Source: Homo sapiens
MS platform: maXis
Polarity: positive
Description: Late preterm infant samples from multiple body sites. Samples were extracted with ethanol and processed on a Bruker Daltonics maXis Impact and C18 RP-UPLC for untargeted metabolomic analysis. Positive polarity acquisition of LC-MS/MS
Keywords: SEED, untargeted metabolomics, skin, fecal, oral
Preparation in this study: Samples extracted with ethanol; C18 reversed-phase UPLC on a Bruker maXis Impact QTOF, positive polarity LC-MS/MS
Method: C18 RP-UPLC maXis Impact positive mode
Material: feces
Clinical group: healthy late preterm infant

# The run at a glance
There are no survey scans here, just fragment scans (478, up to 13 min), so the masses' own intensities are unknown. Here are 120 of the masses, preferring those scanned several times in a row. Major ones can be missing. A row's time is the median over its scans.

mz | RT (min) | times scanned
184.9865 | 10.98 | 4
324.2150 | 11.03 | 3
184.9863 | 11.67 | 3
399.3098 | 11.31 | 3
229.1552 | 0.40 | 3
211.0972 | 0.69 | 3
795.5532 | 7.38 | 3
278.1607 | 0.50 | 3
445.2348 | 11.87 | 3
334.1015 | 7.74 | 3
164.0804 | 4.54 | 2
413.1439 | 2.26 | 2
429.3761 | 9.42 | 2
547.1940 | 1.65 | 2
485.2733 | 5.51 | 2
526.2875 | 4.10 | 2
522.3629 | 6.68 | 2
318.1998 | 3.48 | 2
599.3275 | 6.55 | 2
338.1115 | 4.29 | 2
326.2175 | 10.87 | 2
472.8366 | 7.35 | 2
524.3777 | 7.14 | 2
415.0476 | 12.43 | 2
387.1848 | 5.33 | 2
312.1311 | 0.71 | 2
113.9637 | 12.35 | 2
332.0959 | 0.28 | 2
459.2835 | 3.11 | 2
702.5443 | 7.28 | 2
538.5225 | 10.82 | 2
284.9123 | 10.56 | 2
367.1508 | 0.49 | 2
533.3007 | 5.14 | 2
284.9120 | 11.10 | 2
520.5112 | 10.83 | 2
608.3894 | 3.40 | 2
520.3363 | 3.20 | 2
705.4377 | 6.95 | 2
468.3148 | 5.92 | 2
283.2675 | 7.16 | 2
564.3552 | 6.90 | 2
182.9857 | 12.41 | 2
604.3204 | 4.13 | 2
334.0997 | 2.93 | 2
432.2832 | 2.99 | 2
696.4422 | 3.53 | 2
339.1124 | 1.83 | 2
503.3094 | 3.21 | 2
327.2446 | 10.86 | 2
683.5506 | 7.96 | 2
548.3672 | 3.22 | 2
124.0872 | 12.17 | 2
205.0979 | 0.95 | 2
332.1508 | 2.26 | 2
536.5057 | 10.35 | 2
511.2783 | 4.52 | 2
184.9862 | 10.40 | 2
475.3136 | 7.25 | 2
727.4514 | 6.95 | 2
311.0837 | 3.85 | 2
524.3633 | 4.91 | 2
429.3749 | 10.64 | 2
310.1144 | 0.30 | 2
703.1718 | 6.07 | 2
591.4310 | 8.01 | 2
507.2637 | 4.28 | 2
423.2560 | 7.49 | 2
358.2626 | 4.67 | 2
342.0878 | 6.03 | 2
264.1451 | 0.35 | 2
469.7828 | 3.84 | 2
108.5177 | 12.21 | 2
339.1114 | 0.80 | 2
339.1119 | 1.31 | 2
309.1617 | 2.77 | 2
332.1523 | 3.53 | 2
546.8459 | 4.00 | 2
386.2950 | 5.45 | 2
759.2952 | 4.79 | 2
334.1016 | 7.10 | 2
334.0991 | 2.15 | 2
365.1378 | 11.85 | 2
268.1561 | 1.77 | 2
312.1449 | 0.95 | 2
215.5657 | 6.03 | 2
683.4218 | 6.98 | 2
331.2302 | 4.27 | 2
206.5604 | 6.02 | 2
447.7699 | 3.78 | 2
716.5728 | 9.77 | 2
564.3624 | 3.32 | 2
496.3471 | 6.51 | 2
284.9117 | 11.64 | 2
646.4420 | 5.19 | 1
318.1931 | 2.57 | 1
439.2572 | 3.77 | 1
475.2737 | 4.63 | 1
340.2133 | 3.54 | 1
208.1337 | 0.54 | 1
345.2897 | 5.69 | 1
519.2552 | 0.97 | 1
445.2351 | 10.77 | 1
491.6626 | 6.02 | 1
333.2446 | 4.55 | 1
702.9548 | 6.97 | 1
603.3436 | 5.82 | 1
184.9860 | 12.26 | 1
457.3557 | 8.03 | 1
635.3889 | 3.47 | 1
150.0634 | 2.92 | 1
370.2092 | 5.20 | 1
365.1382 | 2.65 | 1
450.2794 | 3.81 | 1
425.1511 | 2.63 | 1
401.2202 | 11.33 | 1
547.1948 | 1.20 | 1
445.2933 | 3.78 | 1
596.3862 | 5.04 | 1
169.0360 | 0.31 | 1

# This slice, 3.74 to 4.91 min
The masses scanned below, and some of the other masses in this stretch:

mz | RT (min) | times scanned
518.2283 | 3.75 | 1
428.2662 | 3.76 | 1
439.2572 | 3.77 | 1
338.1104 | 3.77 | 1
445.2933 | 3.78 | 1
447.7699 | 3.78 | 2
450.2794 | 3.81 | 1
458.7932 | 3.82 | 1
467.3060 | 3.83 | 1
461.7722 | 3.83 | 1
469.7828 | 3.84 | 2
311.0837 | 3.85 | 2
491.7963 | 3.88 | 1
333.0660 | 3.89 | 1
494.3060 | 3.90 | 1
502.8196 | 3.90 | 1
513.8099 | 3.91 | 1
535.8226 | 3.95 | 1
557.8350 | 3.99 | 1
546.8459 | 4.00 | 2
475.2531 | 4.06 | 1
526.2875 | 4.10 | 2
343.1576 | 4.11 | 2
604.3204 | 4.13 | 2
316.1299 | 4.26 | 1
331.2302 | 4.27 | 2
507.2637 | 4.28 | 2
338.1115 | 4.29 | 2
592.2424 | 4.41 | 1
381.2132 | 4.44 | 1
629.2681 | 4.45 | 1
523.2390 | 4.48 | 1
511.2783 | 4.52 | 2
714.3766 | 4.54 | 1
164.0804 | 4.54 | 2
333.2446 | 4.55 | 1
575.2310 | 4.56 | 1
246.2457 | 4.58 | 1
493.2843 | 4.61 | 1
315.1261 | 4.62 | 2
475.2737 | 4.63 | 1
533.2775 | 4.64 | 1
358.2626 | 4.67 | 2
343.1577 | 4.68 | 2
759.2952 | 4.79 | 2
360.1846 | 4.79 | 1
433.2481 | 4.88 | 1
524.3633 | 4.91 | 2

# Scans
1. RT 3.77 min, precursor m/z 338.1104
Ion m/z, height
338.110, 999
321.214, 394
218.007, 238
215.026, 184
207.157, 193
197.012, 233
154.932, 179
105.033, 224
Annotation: Tentative composition C18H18NaO5+. The selected precursor is its M+1 isotope peak.

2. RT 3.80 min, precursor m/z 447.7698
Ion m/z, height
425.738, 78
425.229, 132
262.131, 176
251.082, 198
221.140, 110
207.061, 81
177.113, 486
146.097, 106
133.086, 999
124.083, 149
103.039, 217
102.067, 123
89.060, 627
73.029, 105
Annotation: Small ions: 146.097 C10H12N+, 103.039 C4H7O3+, 89.060 C4H9O2+, 73.029 C3H5O2+. Possible markers: 89.060 (polyethylene glycol unit).

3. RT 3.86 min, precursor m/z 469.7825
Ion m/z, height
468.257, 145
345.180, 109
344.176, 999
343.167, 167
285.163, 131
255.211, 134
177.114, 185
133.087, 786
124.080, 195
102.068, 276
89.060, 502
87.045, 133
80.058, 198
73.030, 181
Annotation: Small ions: 89.060 C4H9O2+, 87.045 C4H7O2+, 73.030 C3H5O2+. Possible markers: 89.060 (polyethylene glycol unit).

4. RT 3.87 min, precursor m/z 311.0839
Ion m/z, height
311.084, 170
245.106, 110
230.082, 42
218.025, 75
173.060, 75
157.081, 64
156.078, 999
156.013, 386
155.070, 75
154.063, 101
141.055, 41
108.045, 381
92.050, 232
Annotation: [M+H]+ of C12H14N4O4S, probably Sulfadimethoxine, COc1cc(NS(=O)(=O)c2ccc(N)cc2)nc(OC)n1.
Peak formulas, by exact mass:
- 92.050 = C6H6N+ from *c1ccc(N)cc1
- 108.045 = C6H6NO+
- 141.055 = C7H9O3+
- 154.063 = C6H8N3O2+ from *Nc1cc(OC)nc(OC)n1
- 155.070 = C8H11O3+
- 156.013 = C6H6NO2S+ from *S(=O)(=O)c1ccc(N)cc1
- 156.078 = C6H10N3O2+ from *Nc1cc(OC)nc(OC)n1
- 218.025 = C6H8N3O4S+ from *S(=O)(=O)Nc1cc(OC)nc(OC)n1
- 245.106 = C12H13N4O2+
- 311.084 = C12H15N4O4S+ precursor
Ranked candidates for C12H14N4O4S [M+H]+:
- Sulfadimethoxine, COc1cc(NS(=O)(=O)c2ccc(N)cc2)nc(OC)n1: 79%
- sulphamoprine, COc1cc(OC)nc(NS(=O)(=O)c2ccc(N)cc2)n1: 9%
- Sulfadoxine, COc1ncnc(NS(=O)(=O)c2ccc(N)cc2)c1OC: 5%
- none of these: 7%

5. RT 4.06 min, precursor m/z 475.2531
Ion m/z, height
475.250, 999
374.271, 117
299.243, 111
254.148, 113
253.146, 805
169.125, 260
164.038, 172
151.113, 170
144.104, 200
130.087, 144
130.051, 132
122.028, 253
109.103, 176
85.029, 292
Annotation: Ion C22H39N2O7S+, likely [M+H]+ of C22H38N2O7S; structure open.
Peak formulas, by exact mass:
- 85.029 = C4H5O2+
- 109.103 = C8H13+
- 122.028 = C3H8NO2S+
- 130.051 = C5H8NO3+
- 130.087 = C6H12NO2+
- 144.104 = C7H14NO2+
- 151.113 = C10H15O+
- 164.038 = C5H10NO3S+
- 299.243 = C18H35OS+
- 475.250 = C22H39N2O7S+ precursor
Ranked candidates for C22H38N2O7S [M+H]+:
- CCCCCC=CC(CC(=O)OC(CC(=O)[O-])C[N+](C)(C)C)SCC(NC(C)=O)C(=O)O (in silico): 17%
- none of these: 83%

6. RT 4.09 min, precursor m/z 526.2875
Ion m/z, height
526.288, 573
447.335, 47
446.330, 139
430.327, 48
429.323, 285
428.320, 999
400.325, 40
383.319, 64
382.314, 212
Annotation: Tentative composition C27H44NO7S+.
Peak formulas, by exact mass:
- 400.325 = C26H42NO2+
- 428.320 = C27H42NO3+
- 446.330 = C27H44NO4+
- 526.288 = C27H44NO7S+ precursor

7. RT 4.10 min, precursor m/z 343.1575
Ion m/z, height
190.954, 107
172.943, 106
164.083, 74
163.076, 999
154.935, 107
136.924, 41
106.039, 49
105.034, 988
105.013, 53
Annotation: [M+H]+ of C20H22O5; best candidate, uncertain: Di(propylene glycol) dibenzoate, CC(COCC(C)OC(=O)c1ccccc1)OC(=O)c1ccccc1. Class: Benzene and substituted derivatives.
Peak formulas, by exact mass:
- 105.034 = C7H5O+
- 163.076 = C10H11O2+
Ranked candidates for C20H22O5 [M+H]+:
- Di(propylene glycol) dibenzoate, CC(COCC(C)OC(=O)c1ccccc1)OC(=O)c1ccccc1: 59%
- 2-(2-benzoyloxypropoxy)propyl benzoate, CC(COC(=O)c1ccccc1)OCC(C)OC(=O)c1ccccc1: 11%
- 3-(3-benzoyloxypropoxy)propyl benzoate, O=C(OCCCOCCCOC(=O)c1ccccc1)c1ccccc1: 10%
- 2-(1-benzoyloxypropan-2-yloxy)propyl benzoate, CC(COC(=O)c1ccccc1)OC(C)COC(=O)c1ccccc1: 9%
- none of these: 11%

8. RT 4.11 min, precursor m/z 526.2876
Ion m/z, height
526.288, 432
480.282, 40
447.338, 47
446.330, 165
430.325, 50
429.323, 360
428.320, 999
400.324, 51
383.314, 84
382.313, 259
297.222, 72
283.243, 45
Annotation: Tentative composition C27H44NO7S+.
Peak formulas, by exact mass:
- 297.222 = C21H29O+
- 400.324 = C26H42NO2+
- 428.320 = C27H42NO3+
- 446.330 = C27H44NO4+
- 480.282 = C26H42NO5S+
- 526.288 = C27H44NO7S+ precursor

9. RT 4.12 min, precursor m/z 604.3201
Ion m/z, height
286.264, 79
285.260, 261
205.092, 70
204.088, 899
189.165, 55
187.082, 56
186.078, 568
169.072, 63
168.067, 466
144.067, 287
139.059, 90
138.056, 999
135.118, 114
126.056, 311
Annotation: Formula candidates: C29H50NO10S+, score 0.19. Small ions: 135.118 C10H15+.

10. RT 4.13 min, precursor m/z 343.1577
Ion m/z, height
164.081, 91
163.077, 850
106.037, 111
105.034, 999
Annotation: [M+H]+ of C20H22O5; best candidate, uncertain: Di(propylene glycol) dibenzoate, CC(COCC(C)OC(=O)c1ccccc1)OC(=O)c1ccccc1. Class: Benzene and substituted derivatives.
Peak formulas, by exact mass:
- 105.034 = C7H5O+
- 163.077 = C10H11O2+
Ranked candidates for C20H22O5 [M+H]+:
- Di(propylene glycol) dibenzoate, CC(COCC(C)OC(=O)c1ccccc1)OC(=O)c1ccccc1: 60%
- 2-(2-benzoyloxypropoxy)propyl benzoate, CC(COC(=O)c1ccccc1)OCC(C)OC(=O)c1ccccc1: 11%
- 3-(3-benzoyloxypropoxy)propyl benzoate, O=C(OCCCOCCCOC(=O)c1ccccc1)c1ccccc1: 10%
- 2-(1-benzoyloxypropan-2-yloxy)propyl benzoate, CC(COC(=O)c1ccccc1)OC(C)COC(=O)c1ccccc1: 9%
- none of these: 10%

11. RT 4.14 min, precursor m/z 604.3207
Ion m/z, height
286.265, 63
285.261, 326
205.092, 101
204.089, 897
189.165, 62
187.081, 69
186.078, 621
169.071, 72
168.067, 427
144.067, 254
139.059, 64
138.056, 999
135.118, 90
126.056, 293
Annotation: Formula candidates: C29H50NO10S+, score 0.12. Small ions: 135.118 C10H15+.

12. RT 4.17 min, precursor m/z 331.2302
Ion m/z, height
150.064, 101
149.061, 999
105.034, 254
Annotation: [M+H]+ of C21H30O3; a weak lead is hydroxyprogesterone, CC(=O)C1(O)CCC2C3CCC4=CC(=O)CCC4(C)C3CCC21C or something close to it. A better scan would help confirm this.
Peak formulas, by exact mass:
- 105.034 = C7H5O+
- 149.061 = C9H9O2+
Ranked candidates for C21H30O3 [M+H]+:
- hydroxyprogesterone, CC(=O)C1(O)CCC2C3CCC4=CC(=O)CCC4(C)C3CCC21C: 27%
- 16alpha-hydroxyprogesterone, CC(=O)C1C(O)CC2C3CCC4=CC(=O)CCC4(C)C3CCC21C: 20%
- CC(=O)C1CCC2(O)C3CCC4=CC(=O)CCC4(C)C3CCC12C: 5%
- 15beta-Hydroxyprogesterone, CC(=O)C1CC(O)C2C3CCC4=CC(=O)CCC4(C)C3CCC12C: 4%
- 12b-hydroxy-pregn-4-en-3,20-dione, CC(=O)C1CCC2C3CCC4=CC(=O)CCC4(C)C3CC(O)C12C: 4%
- none of these: 40%

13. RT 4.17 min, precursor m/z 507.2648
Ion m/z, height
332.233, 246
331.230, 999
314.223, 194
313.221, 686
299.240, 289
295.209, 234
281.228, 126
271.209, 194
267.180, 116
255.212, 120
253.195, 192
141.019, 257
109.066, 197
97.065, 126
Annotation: Ion C27H39O9+, likely [M+H]+ of C27H38O9; structure open. A better scan would help confirm this.
Peak formulas, by exact mass:
- 97.065 = C6H9O+
- 109.066 = C7H9O+
- 141.019 = C6H5O4+
- 253.195 = C19H25+
- 255.212 = C19H27+
- 267.180 = C12H27O6+
- 271.209 = C19H27O+
- 281.228 = C21H29+
- 295.209 = C21H27O+
- 299.240 = C21H31O+
- 331.230 = C21H31O3+
Ranked candidates for C27H38O9 [M+H]+:
- 11-Hydroxyprogesterone 11-glucuronide, CC(=O)C1CCC2C3CCC4=CC(=O)CCC4(C)C3C(OC3OC(C(=O)O)C(O)C(O)C3O)CC12C: 21%
- none of these: 79%

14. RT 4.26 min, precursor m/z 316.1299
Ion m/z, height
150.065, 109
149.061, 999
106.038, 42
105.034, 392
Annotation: Formula candidates: C16H18N3O4+, score 0.56. If right, neutral C16H17N3O4, [M+H]+. Assuming C16H18N3O4+: fragment formulas: 149.061 C9H9O2+, 105.034 C7H5O+.

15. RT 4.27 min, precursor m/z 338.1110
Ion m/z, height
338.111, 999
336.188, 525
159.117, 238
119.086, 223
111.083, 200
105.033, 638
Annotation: [M+Na]+ of C18H18O5; best candidate, uncertain: Diethylene glycol dibenzoate, O=C(OCCOCCOC(=O)c1ccccc1)c1ccccc1. The selected precursor is its M+1 isotope peak.

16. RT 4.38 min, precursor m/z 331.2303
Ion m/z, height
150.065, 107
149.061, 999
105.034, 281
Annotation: Ion formula C21H31O3+; adduct and structure open. A better scan would help confirm this.
Peak formulas, by exact mass:
- 105.034 = C7H5O+
- 149.061 = C9H9O2+
Ranked candidates for C21H30O3 [M+H]+:
- Dehydroepiandrosterone acetate, CC(=O)OC1CCC2(C)C(=CCC3C4CCC(=O)C4(C)CCC32)C1: 24%
- 16,17-Epoxypregnenolone, CC(=O)C12OC1CC1C3CC=C4CC(O)CCC4(C)C3CCC12C: 8%
- CC12CCC(O)CC1=CCC1C2CCC2(C)C1CC1CC(=O)OC12: 6%
- none of these: 62%

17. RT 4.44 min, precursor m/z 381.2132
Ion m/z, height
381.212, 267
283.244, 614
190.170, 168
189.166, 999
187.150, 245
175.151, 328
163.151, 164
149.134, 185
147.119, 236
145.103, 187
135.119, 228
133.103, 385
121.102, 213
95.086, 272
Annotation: Tentative composition C21H33O4S+.
Peak formulas, by exact mass:
- 95.086 = C7H11+
- 121.102 = C9H13+
- 135.119 = C10H15+
- 145.103 = C11H13+
- 147.119 = C11H15+
- 149.134 = C11H17+
- 175.151 = C10H23S+
- 187.150 = C14H19+
- 189.166 = C14H21+
- 283.244 = C21H31+
- 381.212 = C21H33O4S+ precursor

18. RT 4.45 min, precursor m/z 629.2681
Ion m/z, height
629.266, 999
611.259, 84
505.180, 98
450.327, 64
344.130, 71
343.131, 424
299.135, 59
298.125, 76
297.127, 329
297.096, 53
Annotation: Tentative composition C32H47Cl2O8+. Another ion of the same compound would help confirm this.
Peak formulas, by exact mass:
- 297.096 = C14H17O7+
- 299.135 = C17H25Cl2+
- 505.180 = C24H35Cl2O7+
- 611.259 = C32H45Cl2O7+
- 629.266 = C32H47Cl2O8+ precursor

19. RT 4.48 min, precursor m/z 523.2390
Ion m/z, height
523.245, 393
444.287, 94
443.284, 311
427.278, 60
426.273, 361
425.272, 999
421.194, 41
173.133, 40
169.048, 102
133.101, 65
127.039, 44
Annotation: Formula candidates: C27H41O6P2+, score 0.12. Mass differences fit SO3 to 443.284.

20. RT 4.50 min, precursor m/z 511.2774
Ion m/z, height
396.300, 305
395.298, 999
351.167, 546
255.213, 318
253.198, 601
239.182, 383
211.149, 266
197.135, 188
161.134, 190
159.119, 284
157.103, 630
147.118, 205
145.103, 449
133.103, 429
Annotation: Ion C27H43O7S+, likely [M+H]+ of C27H42O7S; structure open.
Peak formulas, by exact mass:
- 133.103 = C7H17S+
- 145.103 = C11H13+
- 147.118 = C11H15+
- 157.103 = C12H13+
- 159.119 = C12H15+
- 161.134 = C12H17+
- 211.149 = C16H19+
- 351.167 = C19H27O4S+
- 395.298 = C24H43O2S+

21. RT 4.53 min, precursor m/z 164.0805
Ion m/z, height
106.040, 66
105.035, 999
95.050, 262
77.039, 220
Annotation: Ion formula C10H11O2+; adduct and structure open. The selected precursor is its M+1 isotope peak.

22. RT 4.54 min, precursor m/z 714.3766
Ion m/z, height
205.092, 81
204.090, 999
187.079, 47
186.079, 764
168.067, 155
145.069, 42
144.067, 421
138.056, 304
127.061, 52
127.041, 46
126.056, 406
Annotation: Ion C35H56NO14+, likely [M+H]+ of C35H55NO14; structure open.
Peak formulas, by exact mass:
- 126.056 = C6H8NO2+
- 138.056 = C7H8NO2+
- 144.067 = C6H10NO3+
- 168.067 = C8H10NO3+
- 186.079 = C8H12NO4+

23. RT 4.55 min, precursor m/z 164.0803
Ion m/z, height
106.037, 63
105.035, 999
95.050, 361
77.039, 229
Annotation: Ion formula C10H11O2+; adduct and structure open. The selected precursor is its M+1 isotope peak.

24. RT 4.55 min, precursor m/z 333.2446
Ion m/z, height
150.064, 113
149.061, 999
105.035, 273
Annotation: Tentative composition C21H33O3+.
Peak formulas, by exact mass:
- 105.035 = C7H5O+
- 149.061 = C9H9O2+

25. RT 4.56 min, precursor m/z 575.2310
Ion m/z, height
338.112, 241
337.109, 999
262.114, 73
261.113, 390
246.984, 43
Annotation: Tentative composition C31H36NaO9+.

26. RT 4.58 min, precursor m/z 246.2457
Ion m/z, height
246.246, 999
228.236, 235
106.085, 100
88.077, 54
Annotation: Ion formula C14H32NO2+; adduct and structure open.

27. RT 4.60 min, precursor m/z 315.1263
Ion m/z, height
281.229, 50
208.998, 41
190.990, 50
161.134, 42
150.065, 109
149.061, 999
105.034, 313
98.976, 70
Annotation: Likely Diethylene glycol dibenzoate, O=C(OCCOCCOC(=O)c1ccccc1)c1ccccc1 or a close isomer (C18H18O5, [M+H]+).
Peak formulas, by exact mass:
- 105.034 = C7H5O+
- 149.061 = C9H9O2+
Ranked candidates for C18H18O5 [M+H]+:
- Diethylene glycol dibenzoate, O=C(OCCOCCOC(=O)c1ccccc1)c1ccccc1: 46%
- none of these: 54%

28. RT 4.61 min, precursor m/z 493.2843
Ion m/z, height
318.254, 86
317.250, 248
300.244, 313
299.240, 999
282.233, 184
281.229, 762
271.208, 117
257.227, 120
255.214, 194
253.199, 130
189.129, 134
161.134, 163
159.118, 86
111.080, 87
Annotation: Tentative composition C27H41O8+.
Peak formulas, by exact mass:
- 111.080 = C7H11O+
- 159.118 = C12H15+
- 161.134 = C12H17+
- 189.129 = C13H17O+
- 255.214 = C19H27+
- 257.227 = C19H29+
- 271.208 = C19H27O+
- 281.229 = C21H29+
- 299.240 = C21H31O+
- 317.250 = C21H33O2+
Ranked candidates:
- CC(=O)C1CCC2C3CC=C4CC(OC5OC(C(=O)O)C(O)C(O)C5O)CCC4(C)C3CCC12C as [M+H]+ (in silico): 9%
- 17alpha-hydroxypregnanolone glucuronide, CC(=O)C1(O)CCC2C3CCC4CC(OC5OC(C(=O)O)C(O)C(O)C5O)CCC4(C)C3CCC21C as [M+H-H2O]+: 3%
- none of these: 88%

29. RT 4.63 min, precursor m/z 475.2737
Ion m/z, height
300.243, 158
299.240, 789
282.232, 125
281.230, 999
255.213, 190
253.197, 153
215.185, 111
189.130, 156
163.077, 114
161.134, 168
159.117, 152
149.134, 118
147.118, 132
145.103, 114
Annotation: Tentative composition C27H39O7+.
Peak formulas, by exact mass:
- 145.103 = C11H13+
- 147.118 = C11H15+
- 149.134 = C11H17+
- 159.117 = C12H15+
- 161.134 = C12H17+
- 163.077 = C10H11O2+
- 189.130 = C13H17O+
- 253.197 = C19H25+
- 255.213 = C19H27+
- 281.230 = C21H29+
- 299.240 = C21H31O+

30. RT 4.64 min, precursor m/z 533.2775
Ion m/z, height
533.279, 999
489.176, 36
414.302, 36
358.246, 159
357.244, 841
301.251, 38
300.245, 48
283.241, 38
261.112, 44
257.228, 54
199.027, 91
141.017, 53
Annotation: Ion C27H42NaO9+, likely [M+Na]+ of C27H42O9; structure open. Class: Steroids and steroid derivatives.
Peak formulas, by exact mass:
- 141.017 = C4H6NaO4+
- 257.228 = C19H29+
- 533.279 = C27H42NaO9+ precursor
Ranked candidates for C27H42O9 [M+Na]+:
- 17alpha-hydroxypregnanolone glucuronide, CC(=O)C1(O)CCC2C3CCC4CC(OC5OC(C(=O)O)C(O)C(O)C5O)CCC4(C)C3CCC21C: 8%
- CC12CCC(O)CC1CCC1C2CCC2(C)C(C(=O)COC3OC(C(=O)O)C(O)C(O)C3O)CCC12: 6%
- none of these: 86%

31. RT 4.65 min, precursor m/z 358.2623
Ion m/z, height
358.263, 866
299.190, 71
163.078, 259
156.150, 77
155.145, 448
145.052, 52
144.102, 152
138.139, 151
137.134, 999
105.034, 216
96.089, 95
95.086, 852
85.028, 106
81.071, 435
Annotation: Ion C19H36NO5+, likely [M+H]+ of C19H35NO5; structure open.
Peak formulas, by exact mass:
- 81.071 = C6H9+
- 85.028 = C4H5O2+
- 95.086 = C7H11+
- 105.034 = C7H5O+
- 137.134 = C10H17+
- 144.102 = C7H14NO2+
- 145.052 = C6H9O4+
- 155.145 = C10H19O+
- 358.263 = C19H36NO5+ precursor

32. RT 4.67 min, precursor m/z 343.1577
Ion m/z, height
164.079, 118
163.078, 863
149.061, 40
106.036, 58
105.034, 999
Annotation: [M+H]+ of C20H22O5; a weak lead is Di(propylene glycol) dibenzoate, CC(COCC(C)OC(=O)c1ccccc1)OC(=O)c1ccccc1 or something close to it. A better scan would help confirm this.
Peak formulas, by exact mass:
- 105.034 = C7H5O+
- 149.061 = C9H9O2+
Ranked candidates for C20H22O5 [M+H]+:
- Di(propylene glycol) dibenzoate, CC(COCC(C)OC(=O)c1ccccc1)OC(=O)c1ccccc1: 33%
- 2-(2-benzoyloxypropoxy)propyl benzoate, CC(COC(=O)c1ccccc1)OCC(C)OC(=O)c1ccccc1: 20%
- 3-(3-benzoyloxypropoxy)propyl benzoate, O=C(OCCCOCCCOC(=O)c1ccccc1)c1ccccc1: 10%
- none of these: 37%

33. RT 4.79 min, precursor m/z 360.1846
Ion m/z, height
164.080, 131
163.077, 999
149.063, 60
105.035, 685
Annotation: [M+NH4]+ of C20H22O5; best candidate, uncertain: Di(propylene glycol) dibenzoate, CC(COCC(C)OC(=O)c1ccccc1)OC(=O)c1ccccc1.
Peak formulas, by exact mass:
- 105.035 = C7H5O+
- 163.077 = C10H11O2+
Ranked candidates for C20H22O5 [M+NH4]+:
- Di(propylene glycol) dibenzoate, CC(COCC(C)OC(=O)c1ccccc1)OC(=O)c1ccccc1: 63%
- 2-(2-benzoyloxypropoxy)propyl benzoate, CC(COC(=O)c1ccccc1)OCC(C)OC(=O)c1ccccc1: 14%
- 2-(1-benzoyloxypropan-2-yloxy)propyl benzoate, CC(COC(=O)c1ccccc1)OC(C)COC(=O)c1ccccc1: 6%
- 3-(3-benzoyloxypropoxy)propyl benzoate, O=C(OCCCOCCCOC(=O)c1ccccc1)c1ccccc1: 4%
- none of these: 13%

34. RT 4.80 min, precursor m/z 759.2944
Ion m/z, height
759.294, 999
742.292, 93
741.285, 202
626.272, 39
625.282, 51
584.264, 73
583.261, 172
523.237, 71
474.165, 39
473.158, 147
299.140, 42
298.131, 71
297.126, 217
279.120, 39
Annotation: Ion C39H43N4O12+, likely [M+H]+ of C39H42N4O12; structure open. Class: Tetrapyrroles and derivatives.
Peak formulas, by exact mass:
- 299.140 = C17H19N2O3+
- 741.285 = C39H41N4O11+
- 759.294 = C39H43N4O12+ precursor

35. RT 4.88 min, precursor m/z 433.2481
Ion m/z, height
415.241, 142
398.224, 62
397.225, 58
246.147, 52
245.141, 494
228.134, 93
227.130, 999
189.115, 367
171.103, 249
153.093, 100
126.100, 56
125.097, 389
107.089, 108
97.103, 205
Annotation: Probably not a sample metabolite as such: magnesium adduct ion, MgC18H39N3O5S+.

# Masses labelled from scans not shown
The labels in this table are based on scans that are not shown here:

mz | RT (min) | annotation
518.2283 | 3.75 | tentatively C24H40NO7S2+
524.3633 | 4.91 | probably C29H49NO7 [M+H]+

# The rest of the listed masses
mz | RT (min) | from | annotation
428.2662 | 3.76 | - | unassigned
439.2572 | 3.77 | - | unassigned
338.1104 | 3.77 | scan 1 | perhaps an isotope peak of C18H18NaO5+
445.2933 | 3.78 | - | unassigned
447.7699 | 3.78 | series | likely a PEG-type polymer or detergent, in a series with steps of C2H4O
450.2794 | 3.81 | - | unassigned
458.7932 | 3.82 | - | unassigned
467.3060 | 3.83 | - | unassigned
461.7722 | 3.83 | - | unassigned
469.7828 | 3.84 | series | likely a PEG-type polymer or detergent, in a series with steps of C2H4O
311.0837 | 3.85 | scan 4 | likely Sulfadimethoxine, C12H14N4O4S [M+H]+, often an added standard
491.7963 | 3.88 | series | likely a PEG-type polymer or detergent, in a series with steps of C2H4O
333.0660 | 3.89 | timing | probably [M+Na]+ of the molecule that gives 311.0837 (likely Sulfadimethoxine), often an added standard
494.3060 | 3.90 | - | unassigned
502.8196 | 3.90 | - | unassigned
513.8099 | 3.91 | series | likely a PEG-type polymer or detergent, in a series with steps of C2H4O
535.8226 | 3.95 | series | likely a PEG-type polymer or detergent, in a series with steps of C2H4O
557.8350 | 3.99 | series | likely a PEG-type polymer or detergent, in a series with steps of C2H4O
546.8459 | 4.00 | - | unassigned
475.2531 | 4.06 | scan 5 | probably C22H38N2O7S [M+H]+
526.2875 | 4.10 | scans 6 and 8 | tentatively C27H44NO7S+
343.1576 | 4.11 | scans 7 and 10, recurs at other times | tentatively Di(propylene glycol) dibenzoate, C20H22O5 [M+H]+, usually a lab contaminant (perhaps background, or a peak's tail)
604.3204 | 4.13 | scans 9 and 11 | unassigned
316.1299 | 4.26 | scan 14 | unassigned
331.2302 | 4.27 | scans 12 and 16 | tentatively hydroxyprogesterone or an isomer, C21H30O3 [M+H]+
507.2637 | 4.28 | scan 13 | probably C27H38O9 [M+H]+
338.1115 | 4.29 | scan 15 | perhaps an isotope peak of C18H18NaO5+
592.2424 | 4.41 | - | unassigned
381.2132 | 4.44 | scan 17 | tentatively C21H33O4S+
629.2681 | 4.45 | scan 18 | tentatively C32H47Cl2O8+
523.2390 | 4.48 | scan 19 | unassigned
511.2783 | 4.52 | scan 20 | probably C27H42O7S [M+H]+
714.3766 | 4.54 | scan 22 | probably C35H55NO14 [M+H]+
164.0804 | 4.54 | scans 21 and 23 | perhaps an isotope peak of C10H11O2+
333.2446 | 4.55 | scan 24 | tentatively C21H33O3+
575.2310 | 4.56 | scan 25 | tentatively C31H36NaO9+
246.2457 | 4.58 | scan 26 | probably C14H32NO2+
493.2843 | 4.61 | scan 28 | tentatively C27H41O8+
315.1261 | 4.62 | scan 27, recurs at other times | likely Diethylene glycol dibenzoate or an isomer, C18H18O5 [M+H]+, usually a lab contaminant (perhaps background, or a peak's tail)
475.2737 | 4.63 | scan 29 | tentatively C27H39O7+
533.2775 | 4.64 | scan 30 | probably C27H42O9 [M+Na]+
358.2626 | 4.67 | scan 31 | probably C19H35NO5 [M+H]+
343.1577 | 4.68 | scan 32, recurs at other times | tentatively Di(propylene glycol) dibenzoate or an isomer, C20H22O5 [M+H]+, usually a lab contaminant (perhaps background, or a peak's tail)
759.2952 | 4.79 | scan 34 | probably C39H42N4O12 [M+H]+
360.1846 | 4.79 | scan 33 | tentatively Di(propylene glycol) dibenzoate, C20H22O5 [M+NH4]+, usually a lab contaminant
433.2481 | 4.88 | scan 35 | probably a magnesium adduct ion

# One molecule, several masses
- At 3.85 min, 2 masses probably come from one molecule, likely Sulfadimethoxine (C12H14N4O4S), often an added standard: 311.0837 [M+H]+ and 333.0660 [M+Na]+.